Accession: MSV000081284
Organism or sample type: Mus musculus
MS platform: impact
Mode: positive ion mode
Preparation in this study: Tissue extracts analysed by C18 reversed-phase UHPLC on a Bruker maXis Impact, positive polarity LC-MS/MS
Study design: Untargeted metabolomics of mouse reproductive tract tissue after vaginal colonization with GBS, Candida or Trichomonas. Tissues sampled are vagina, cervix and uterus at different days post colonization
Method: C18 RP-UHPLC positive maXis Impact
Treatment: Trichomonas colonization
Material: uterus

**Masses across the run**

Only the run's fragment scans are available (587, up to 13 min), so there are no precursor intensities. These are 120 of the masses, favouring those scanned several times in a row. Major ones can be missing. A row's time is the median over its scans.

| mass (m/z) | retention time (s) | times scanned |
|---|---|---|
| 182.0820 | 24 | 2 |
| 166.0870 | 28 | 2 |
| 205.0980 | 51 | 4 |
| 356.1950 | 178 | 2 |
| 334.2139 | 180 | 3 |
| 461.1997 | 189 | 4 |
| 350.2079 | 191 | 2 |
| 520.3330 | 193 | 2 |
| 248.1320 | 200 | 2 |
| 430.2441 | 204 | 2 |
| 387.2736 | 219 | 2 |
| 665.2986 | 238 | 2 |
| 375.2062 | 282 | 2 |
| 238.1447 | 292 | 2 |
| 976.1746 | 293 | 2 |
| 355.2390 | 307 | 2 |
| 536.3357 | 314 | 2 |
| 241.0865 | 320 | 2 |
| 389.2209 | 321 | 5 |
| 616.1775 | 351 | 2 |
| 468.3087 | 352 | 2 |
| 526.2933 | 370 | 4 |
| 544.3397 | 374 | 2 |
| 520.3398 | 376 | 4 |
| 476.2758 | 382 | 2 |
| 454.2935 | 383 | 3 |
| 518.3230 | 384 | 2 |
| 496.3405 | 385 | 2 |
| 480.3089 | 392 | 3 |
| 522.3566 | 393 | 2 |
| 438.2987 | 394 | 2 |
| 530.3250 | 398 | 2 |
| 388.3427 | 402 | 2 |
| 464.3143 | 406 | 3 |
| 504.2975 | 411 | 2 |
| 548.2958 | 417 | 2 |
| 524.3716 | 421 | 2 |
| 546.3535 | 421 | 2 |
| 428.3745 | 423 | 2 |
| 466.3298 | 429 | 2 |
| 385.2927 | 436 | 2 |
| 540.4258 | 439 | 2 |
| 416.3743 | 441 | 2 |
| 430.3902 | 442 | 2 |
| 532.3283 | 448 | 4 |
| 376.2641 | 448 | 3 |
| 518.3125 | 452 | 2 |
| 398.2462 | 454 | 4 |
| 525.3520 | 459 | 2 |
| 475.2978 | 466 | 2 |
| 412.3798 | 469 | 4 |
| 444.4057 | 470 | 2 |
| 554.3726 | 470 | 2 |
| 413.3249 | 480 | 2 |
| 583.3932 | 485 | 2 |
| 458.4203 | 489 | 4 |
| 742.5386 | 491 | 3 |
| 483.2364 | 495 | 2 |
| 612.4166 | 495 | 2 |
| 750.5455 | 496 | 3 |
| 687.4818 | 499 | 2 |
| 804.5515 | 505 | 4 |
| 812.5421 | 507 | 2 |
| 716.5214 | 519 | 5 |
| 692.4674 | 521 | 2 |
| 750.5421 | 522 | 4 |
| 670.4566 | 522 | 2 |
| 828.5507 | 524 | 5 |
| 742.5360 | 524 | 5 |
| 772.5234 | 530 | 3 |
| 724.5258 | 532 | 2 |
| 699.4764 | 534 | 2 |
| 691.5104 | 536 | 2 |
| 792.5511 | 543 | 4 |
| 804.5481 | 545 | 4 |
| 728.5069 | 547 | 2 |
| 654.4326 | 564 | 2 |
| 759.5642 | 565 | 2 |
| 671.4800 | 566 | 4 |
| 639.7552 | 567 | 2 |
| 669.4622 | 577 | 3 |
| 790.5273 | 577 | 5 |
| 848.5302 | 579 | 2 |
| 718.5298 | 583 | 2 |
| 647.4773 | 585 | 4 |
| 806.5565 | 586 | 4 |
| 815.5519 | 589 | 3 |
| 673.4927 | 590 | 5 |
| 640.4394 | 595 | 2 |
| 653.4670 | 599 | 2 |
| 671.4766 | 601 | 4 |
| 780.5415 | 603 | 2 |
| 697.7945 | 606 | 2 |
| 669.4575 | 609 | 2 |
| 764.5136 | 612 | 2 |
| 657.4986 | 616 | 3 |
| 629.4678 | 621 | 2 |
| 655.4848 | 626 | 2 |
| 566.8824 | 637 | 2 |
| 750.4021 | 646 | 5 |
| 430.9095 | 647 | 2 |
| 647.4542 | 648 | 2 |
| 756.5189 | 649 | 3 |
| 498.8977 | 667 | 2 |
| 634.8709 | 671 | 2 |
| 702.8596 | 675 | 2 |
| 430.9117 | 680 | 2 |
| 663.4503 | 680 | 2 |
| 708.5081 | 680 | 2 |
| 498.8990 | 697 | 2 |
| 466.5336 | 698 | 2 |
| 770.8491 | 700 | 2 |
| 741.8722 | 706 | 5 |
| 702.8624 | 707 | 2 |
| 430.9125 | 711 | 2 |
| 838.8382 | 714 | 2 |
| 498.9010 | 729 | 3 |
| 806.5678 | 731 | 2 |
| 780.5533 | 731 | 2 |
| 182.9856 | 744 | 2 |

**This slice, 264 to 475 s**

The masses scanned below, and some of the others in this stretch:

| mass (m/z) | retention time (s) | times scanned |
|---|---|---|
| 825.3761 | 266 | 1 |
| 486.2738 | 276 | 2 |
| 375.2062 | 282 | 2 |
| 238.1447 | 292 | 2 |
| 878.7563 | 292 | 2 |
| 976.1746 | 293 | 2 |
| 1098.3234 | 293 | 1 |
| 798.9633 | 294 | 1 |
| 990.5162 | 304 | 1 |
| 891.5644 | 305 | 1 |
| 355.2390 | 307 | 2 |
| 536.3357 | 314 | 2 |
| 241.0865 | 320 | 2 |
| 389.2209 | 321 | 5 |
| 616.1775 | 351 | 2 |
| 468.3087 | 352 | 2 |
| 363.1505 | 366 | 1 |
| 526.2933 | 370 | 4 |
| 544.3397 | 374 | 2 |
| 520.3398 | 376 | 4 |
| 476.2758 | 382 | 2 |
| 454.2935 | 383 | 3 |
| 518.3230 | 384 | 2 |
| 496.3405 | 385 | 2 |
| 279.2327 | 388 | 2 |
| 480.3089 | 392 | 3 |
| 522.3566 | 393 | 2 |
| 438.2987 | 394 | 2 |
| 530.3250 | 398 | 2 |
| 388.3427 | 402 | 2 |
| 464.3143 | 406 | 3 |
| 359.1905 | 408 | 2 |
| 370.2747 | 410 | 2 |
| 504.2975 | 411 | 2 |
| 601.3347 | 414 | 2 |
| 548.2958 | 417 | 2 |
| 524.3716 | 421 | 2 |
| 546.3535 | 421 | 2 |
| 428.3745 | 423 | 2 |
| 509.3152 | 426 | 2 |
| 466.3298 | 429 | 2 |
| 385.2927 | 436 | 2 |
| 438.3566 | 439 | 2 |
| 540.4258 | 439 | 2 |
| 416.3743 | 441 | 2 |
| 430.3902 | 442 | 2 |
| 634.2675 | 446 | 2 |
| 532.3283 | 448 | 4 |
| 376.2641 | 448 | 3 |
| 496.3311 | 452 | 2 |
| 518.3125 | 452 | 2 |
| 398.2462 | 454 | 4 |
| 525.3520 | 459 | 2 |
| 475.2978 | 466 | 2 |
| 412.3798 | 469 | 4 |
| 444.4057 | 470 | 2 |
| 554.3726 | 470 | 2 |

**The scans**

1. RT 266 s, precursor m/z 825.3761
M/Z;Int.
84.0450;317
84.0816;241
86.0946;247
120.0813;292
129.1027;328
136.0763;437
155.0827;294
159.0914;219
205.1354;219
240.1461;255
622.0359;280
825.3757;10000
Tentative composition C43H53N8O7S+. Estimated probability 0.50.
Peaks: 84.0450 = C4H6NO+; 84.0816 = C5H10N+; 120.0813 = C8H10N+; 129.1027 = C6H13N2O+; 136.0763 = C8H10NO+; 155.0827 = C7H11N2O2+; 159.0914 = C10H11N2+; 205.1354 = C12H17N2O+; 825.3757 = C43H53N8O7S+ precursor

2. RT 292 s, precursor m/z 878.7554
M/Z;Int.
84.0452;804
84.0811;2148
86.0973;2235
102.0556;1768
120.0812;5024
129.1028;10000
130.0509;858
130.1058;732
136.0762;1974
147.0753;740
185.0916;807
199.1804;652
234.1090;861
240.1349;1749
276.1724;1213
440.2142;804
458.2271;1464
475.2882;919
By mass alone: 130.0509 C5H8NO3+, 120.0812 C8H10N+, 102.0556 C4H8NO2+, 86.0973 C5H12N+, 84.0811 C5H10N+, 84.0452 C4H6NO+. Often a marker: 120.0812 (phenylalanine immonium), 86.0973 (leucine or isoleucine immonium), 84.0811 (lysine or pipecolate immonium); isomers are possible.

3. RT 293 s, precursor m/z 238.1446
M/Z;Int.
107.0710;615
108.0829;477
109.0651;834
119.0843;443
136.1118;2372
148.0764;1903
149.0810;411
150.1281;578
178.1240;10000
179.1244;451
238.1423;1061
Ion C13H20NO3+, likely [M+H]+ of C13H19NO3; structure open. Estimated probability 0.85.
Peaks: 107.0710 = C4H11O3+; 109.0651 = C7H9O+; 136.1118 = C9H14N+; 148.0764 = C9H10NO+ loss of C4H10O2; 150.1281 = C10H16N+ loss of C3H4O3; 178.1240 = C11H16NO+ loss of C2H4O2; 238.1423 = C13H20NO3+ precursor

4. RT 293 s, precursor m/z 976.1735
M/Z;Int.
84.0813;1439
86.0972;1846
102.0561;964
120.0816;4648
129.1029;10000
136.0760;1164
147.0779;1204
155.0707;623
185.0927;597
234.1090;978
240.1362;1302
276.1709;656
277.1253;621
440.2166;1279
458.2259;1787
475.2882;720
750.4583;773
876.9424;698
By mass alone: 129.1029 C6H13N2O+, 120.0816 C8H10N+, 102.0561 C4H8NO2+, 86.0972 C5H12N+, 84.0813 C5H10N+. Often a marker: 120.0816 (phenylalanine immonium), 86.0972 (leucine or isoleucine immonium); isomers are possible.

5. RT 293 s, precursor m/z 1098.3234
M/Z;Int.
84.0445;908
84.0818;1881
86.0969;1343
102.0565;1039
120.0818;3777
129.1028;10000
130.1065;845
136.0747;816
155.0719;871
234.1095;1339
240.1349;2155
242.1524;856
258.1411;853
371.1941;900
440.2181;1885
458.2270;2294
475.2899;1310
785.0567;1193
By mass alone: 120.0818 C8H10N+, 86.0969 C5H12N+, 84.0818 C5H10N+, 84.0445 C4H6NO+. Often a marker: 120.0818 (phenylalanine immonium), 84.0818 (lysine or pipecolate immonium); isomers are possible.

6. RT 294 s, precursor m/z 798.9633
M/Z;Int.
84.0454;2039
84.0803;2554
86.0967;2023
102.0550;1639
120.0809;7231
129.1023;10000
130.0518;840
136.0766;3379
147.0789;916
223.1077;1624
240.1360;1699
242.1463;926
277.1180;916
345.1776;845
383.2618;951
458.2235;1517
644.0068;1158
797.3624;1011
By mass alone: 136.0766 C8H10NO+, 120.0809 C8H10N+, 102.0550 C4H8NO2+, 86.0967 C5H12N+, 84.0803 C5H10N+, 84.0454 C4H6NO+. Often a marker: 136.0766 (tyrosine immonium), 120.0809 (phenylalanine immonium), 86.0967 (leucine or isoleucine immonium); isomers are possible.

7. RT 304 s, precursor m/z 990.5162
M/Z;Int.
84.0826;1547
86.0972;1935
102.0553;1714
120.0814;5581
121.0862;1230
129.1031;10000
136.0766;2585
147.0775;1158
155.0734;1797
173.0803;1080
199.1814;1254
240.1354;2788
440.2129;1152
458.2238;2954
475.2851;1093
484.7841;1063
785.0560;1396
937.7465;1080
By mass alone: 136.0766 C8H10NO+, 129.1031 C6H13N2O+, 120.0814 C8H10N+, 102.0553 C4H8NO2+, 86.0972 C5H12N+. Often a marker: 136.0766 (tyrosine immonium), 120.0814 (phenylalanine immonium), 86.0972 (leucine or isoleucine immonium); isomers are possible.

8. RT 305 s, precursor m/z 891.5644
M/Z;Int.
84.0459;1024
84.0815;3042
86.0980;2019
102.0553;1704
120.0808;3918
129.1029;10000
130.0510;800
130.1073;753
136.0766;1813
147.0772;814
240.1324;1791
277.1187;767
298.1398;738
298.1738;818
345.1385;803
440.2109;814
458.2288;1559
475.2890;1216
By mass alone: 136.0766 C8H10NO+, 130.0510 C5H8NO3+, 129.1029 C6H13N2O+, 120.0808 C8H10N+, 102.0553 C4H8NO2+, 84.0815 C5H10N+. Often a marker: 136.0766 (tyrosine immonium), 120.0808 (phenylalanine immonium), 84.0815 (lysine or pipecolate immonium); isomers are possible.

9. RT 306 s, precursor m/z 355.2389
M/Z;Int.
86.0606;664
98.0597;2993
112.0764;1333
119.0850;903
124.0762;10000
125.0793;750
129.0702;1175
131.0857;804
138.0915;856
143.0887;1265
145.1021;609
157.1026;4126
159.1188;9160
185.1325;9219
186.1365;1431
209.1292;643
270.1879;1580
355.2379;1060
Tentative composition C22H31N2O2+. Estimated probability 0.77.
Peaks: 86.0606 = C4H8NO+; 98.0597 = C5H8NO+; 112.0764 = C6H10NO+; 119.0850 = C9H11+; 124.0762 = C7H10NO+; 129.0702 = C10H9+; 131.0857 = C10H11+; 138.0915 = C8H12NO+; 145.1021 = C11H13+; 157.1026 = C12H13+; 185.1325 = C14H17+; 209.1292 = C11H17N2O2+; 270.1879 = C18H24NO+ loss of C4H7NO; 355.2379 = C22H31N2O2+ precursor

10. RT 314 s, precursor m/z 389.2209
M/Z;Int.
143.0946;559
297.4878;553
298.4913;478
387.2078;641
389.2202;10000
Tentative composition C21H25N8+. A better scan would help confirm this.

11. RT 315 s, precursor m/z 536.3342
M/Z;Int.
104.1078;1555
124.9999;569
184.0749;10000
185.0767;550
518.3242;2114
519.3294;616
Ion C26H51NO8P+, likely [M+H]+ of C26H50NO8P; structure open. Estimated probability 0.80.
Peaks: 104.1078 = C5H14NO+; 124.9999 = C2H6O4P+; 184.0749 = C5H15NO4P+; 518.3242 = C26H49NO7P+ loss of H2O

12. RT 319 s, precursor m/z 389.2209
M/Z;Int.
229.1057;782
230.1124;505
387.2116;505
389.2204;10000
Tentative composition C23H30N2NaO2+. A better scan would help confirm this.

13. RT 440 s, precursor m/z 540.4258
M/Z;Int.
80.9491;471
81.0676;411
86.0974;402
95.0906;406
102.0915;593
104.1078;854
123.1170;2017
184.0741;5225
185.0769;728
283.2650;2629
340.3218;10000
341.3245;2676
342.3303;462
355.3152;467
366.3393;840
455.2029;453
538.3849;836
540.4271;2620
By mass alone: 123.1170 C9H15+, 104.1078 C5H14NO+.

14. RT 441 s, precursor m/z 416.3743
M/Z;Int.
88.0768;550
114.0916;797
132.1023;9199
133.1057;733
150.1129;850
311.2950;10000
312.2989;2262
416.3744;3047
[M+H]+ of C24H49NO4; a weak lead is CCCCCCCCCCCCCCCCCC(=O)OCCN(CCO)CCO or something close to it. Estimated probability 0.63.
Peaks: 88.0768 = C4H10NO+; 114.0916 = C6H12NO+; 132.1023 = C6H14NO2+; 150.1129 = C6H16NO3+; 311.2950 = C20H39O2+; 416.3744 = C24H50NO4+ precursor

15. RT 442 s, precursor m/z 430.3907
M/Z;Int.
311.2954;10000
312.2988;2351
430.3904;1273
[M]+ of C25H52NO4; a weak lead is bis(2-hydroxyethyl)-methyl-(2-octadecanoyloxyethyl)azanium, CCCCCCCCCCCCCCCCCC(=O)OCC[N+](C)(CCO)CCO or something close to it. Estimated probability 0.62.
Peaks: 311.2954 = C20H39O2+; 430.3904 = C25H52NO4+ precursor

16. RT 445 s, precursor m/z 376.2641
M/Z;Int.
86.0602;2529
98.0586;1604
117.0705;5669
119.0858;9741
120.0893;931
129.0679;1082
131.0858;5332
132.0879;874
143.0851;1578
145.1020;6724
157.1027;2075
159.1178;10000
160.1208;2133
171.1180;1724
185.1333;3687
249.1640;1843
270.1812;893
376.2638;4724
Ion C26H34NO+, likely [M+H]+ of C26H33NO; structure open. Estimated probability 0.87.
Peaks: 86.0602 = C4H8NO+; 117.0705 = C9H9+; 119.0858 = C9H11+; 131.0858 = C10H11+; 143.0851 = C11H11+; 145.1020 = C11H13+; 157.1027 = C12H13+; 159.1178 = C12H15+; 171.1180 = C13H15+; 185.1333 = C14H17+; 249.1640 = C19H21+; 376.2638 = C26H34NO+ precursor

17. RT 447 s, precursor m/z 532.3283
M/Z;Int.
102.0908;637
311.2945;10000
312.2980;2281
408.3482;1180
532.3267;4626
Candidate ion formulas, none certain: C30H46NO7+ 0.30.

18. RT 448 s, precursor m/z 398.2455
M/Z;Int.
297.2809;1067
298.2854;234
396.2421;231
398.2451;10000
The ion is C26H33NNaO+. Another ion of the same compound would help confirm this.

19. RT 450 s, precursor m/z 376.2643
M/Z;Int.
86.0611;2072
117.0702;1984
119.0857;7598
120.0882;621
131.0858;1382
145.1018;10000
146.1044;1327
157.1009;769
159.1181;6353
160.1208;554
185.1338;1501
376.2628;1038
Tentative composition C26H34NO+. Estimated probability 0.58.
Peaks: 86.0611 = C4H8NO+; 117.0702 = C9H9+; 119.0857 = C9H11+; 131.0858 = C10H11+; 145.1018 = C11H13+; 157.1009 = C12H13+; 159.1181 = C12H15+; 185.1338 = C14H17+; 376.2628 = C26H34NO+ precursor

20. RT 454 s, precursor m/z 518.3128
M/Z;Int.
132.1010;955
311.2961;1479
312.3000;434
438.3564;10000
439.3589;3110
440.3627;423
Ion C24H49NNaO7S+, likely [M+Na]+ of C24H49NO7S; structure open. Estimated probability 0.89.
Chance of each structure for C24H49NO7S [M+Na]+: 0.21 CCCCCCCCCCCCCCCCCC(=O)OCCN(CCO)CCOS(=O)(=O)O (in silico); 0.79 other
Peaks: 311.2961 = C20H39O2+; 438.3564 = C24H49NNaO4+ loss of SO3

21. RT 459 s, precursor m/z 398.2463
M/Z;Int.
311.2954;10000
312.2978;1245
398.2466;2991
The ion is C26H33NNaO+. Another ion of the same compound would help confirm this. Much of the strong signal is not assigned to this ion.

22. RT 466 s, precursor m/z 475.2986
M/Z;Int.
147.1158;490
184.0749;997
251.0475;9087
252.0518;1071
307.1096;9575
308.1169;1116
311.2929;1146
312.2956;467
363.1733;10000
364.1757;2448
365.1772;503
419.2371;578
Ion C28H44O4P+, likely [M+H]+ of C28H43O4P; structure open. Estimated probability 0.90.
Peaks: 251.0475 = C12H12O4P+; 307.1096 = C16H20O4P+; 308.1169 = C16H21O4P+•; 363.1733 = C20H28O4P+; 419.2371 = C24H36O4P+ loss of C4H8

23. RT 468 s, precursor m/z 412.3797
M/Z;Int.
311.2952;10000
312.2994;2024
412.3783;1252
Tentative composition C25H50NO3+. Estimated probability 0.74.
Chance of each structure for C25H50NO3 [M]+: 0.24 2-(4-methylmorpholin-4-ium-4-yl)ethyl octadecanoate, CCCCCCCCCCCCCCCCCC(=O)OCC[N+]1(C)CCOCC1; 0.76 other
Peaks: 311.2952 = C20H39O2+; 412.3783 = C25H50NO3+ precursor

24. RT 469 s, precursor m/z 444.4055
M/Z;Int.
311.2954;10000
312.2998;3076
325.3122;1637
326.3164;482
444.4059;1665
Tentative composition C26H54NO4+. Estimated probability 0.68.
Chance of each structure for C26H54NO4 [M]+: 0.11 CCCCCCCCCCCCCCCCCC(=O)OCC[N+](C)(C)CCOCCO (in silico); 0.89 other
Peaks: 311.2954 = C20H39O2+; 325.3122 = C21H41O2+; 444.4059 = C26H54NO4+ precursor

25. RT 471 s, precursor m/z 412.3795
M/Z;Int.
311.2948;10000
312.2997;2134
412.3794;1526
Tentative composition C25H50NO3+. Estimated probability 0.74.
Chance of each structure for C25H50NO3 [M]+: 0.24 2-(4-methylmorpholin-4-ium-4-yl)ethyl octadecanoate, CCCCCCCCCCCCCCCCCC(=O)OCC[N+]1(C)CCOCC1; 0.76 other
Peaks: 311.2948 = C20H39O2+; 412.3794 = C25H50NO3+ precursor

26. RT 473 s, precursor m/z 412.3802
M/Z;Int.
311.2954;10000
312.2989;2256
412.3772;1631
Tentative composition C25H50NO3+. Estimated probability 0.74.
Chance of each structure for C25H50NO3 [M]+: 0.24 2-(4-methylmorpholin-4-ium-4-yl)ethyl octadecanoate, CCCCCCCCCCCCCCCCCC(=O)OCC[N+]1(C)CCOCC1; 0.76 other
Peaks: 311.2954 = C20H39O2+; 412.3772 = C25H50NO3+ precursor

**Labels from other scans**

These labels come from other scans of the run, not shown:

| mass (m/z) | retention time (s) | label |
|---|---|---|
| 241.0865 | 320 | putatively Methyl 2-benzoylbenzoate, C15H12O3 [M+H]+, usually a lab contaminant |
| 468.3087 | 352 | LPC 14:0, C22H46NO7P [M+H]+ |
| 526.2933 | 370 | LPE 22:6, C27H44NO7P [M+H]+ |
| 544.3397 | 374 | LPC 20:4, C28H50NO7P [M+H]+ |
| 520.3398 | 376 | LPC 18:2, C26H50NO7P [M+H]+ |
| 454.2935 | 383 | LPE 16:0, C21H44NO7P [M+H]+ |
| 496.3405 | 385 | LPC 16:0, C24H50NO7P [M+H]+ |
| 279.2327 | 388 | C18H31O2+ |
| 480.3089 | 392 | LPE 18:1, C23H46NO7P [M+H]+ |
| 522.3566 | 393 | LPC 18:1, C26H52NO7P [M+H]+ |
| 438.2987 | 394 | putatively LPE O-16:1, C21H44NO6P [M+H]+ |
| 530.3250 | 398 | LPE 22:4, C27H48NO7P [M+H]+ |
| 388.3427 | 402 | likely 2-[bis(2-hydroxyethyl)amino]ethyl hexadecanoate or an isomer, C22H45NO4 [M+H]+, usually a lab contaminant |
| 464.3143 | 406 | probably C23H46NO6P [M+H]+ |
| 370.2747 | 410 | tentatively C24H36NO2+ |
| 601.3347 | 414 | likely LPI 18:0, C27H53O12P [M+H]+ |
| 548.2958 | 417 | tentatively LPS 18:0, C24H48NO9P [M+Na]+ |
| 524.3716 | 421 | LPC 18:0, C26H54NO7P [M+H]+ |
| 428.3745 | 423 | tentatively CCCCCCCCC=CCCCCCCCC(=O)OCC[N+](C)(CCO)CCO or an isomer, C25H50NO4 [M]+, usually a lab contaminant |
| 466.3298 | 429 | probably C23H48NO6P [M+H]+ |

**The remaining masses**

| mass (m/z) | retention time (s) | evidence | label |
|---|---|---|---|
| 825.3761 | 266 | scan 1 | tentatively C43H53N8O7S+ |
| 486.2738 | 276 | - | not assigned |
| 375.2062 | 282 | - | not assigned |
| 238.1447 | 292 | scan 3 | probably C13H19NO3 [M+H]+ |
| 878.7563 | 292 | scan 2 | not assigned |
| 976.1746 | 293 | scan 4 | not assigned |
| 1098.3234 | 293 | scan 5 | not assigned |
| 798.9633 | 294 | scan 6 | not assigned |
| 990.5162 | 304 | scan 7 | not assigned |
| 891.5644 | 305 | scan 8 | not assigned |
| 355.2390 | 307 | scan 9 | tentatively C22H31N2O2+ |
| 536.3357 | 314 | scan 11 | probably C26H50NO8P [M+H]+ |
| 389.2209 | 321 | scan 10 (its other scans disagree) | tentatively C21H25N8+ |
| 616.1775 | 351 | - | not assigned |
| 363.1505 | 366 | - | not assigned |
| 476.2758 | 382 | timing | probably [M+Na]+ of the molecule that gives 454.2935 (LPE 16:0) |
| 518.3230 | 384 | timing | probably [M+Na]+ of the molecule that gives 496.3405 (LPC 16:0) |
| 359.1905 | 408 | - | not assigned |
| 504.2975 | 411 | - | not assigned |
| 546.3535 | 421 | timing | probably [M+Na]+ of the molecule that gives 524.3716 (LPC 18:0) |
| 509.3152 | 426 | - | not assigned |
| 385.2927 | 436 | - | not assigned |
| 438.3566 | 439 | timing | probably [M+Na]+ of the molecule that gives 416.3743 (tentatively CCCCCCCCCCCCCCCCCC(=O)OCCN(CCO)CCO or an isomer), usually a lab contaminant |
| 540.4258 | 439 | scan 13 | not assigned |
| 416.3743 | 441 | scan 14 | tentatively CCCCCCCCCCCCCCCCCC(=O)OCCN(CCO)CCO or an isomer, C24H49NO4 [M+H]+, usually a lab contaminant |
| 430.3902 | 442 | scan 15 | tentatively bis(2-hydroxyethyl)-methyl-(2-octadecanoyloxyethyl)azanium or an isomer, C25H52NO4 [M]+, usually a lab contaminant |
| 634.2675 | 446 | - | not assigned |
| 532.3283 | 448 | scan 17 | not assigned |
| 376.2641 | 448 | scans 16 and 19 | probably C26H33NO [M+H]+ |
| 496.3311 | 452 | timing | probably [M+H]+ of the molecule that gives 518.3125 (C24H49NO7S) |
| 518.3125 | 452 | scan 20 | probably C24H49NO7S [M+Na]+ |
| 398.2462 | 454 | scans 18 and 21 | probably C26H33NNaO+ |
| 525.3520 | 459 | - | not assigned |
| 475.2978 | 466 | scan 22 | probably C28H43O4P [M+H]+ |
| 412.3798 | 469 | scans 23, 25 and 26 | tentatively C25H50NO3+ |
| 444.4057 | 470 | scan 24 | tentatively C26H54NO4+ |
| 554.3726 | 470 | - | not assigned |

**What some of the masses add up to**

- At 383 s, 2 masses probably come from one molecule, LPE 16:0 (C21H44NO7P): 454.2935 [M+H]+ and 476.2758 [M+Na]+.
- At 385 s, 2 masses probably come from one molecule, LPC 16:0 (C24H50NO7P): 496.3405 [M+H]+ and 518.3230 [M+Na]+.
- At 421 s, 2 masses probably come from one molecule, LPC 18:0 (C26H54NO7P): 524.3716 [M+H]+ and 546.3535 [M+Na]+.
- At 441 s, 2 masses probably come from one molecule, tentatively CCCCCCCCCCCCCCCCCC(=O)OCCN(CCO)CCO or an isomer (C24H49NO4), usually a lab contaminant: 416.3743 [M+H]+ and 438.3566 [M+Na]+.
- At 452 s, 2 masses probably come from one molecule, C24H49NO7S: 518.3125 [M+Na]+ and 496.3311 [M+H]+.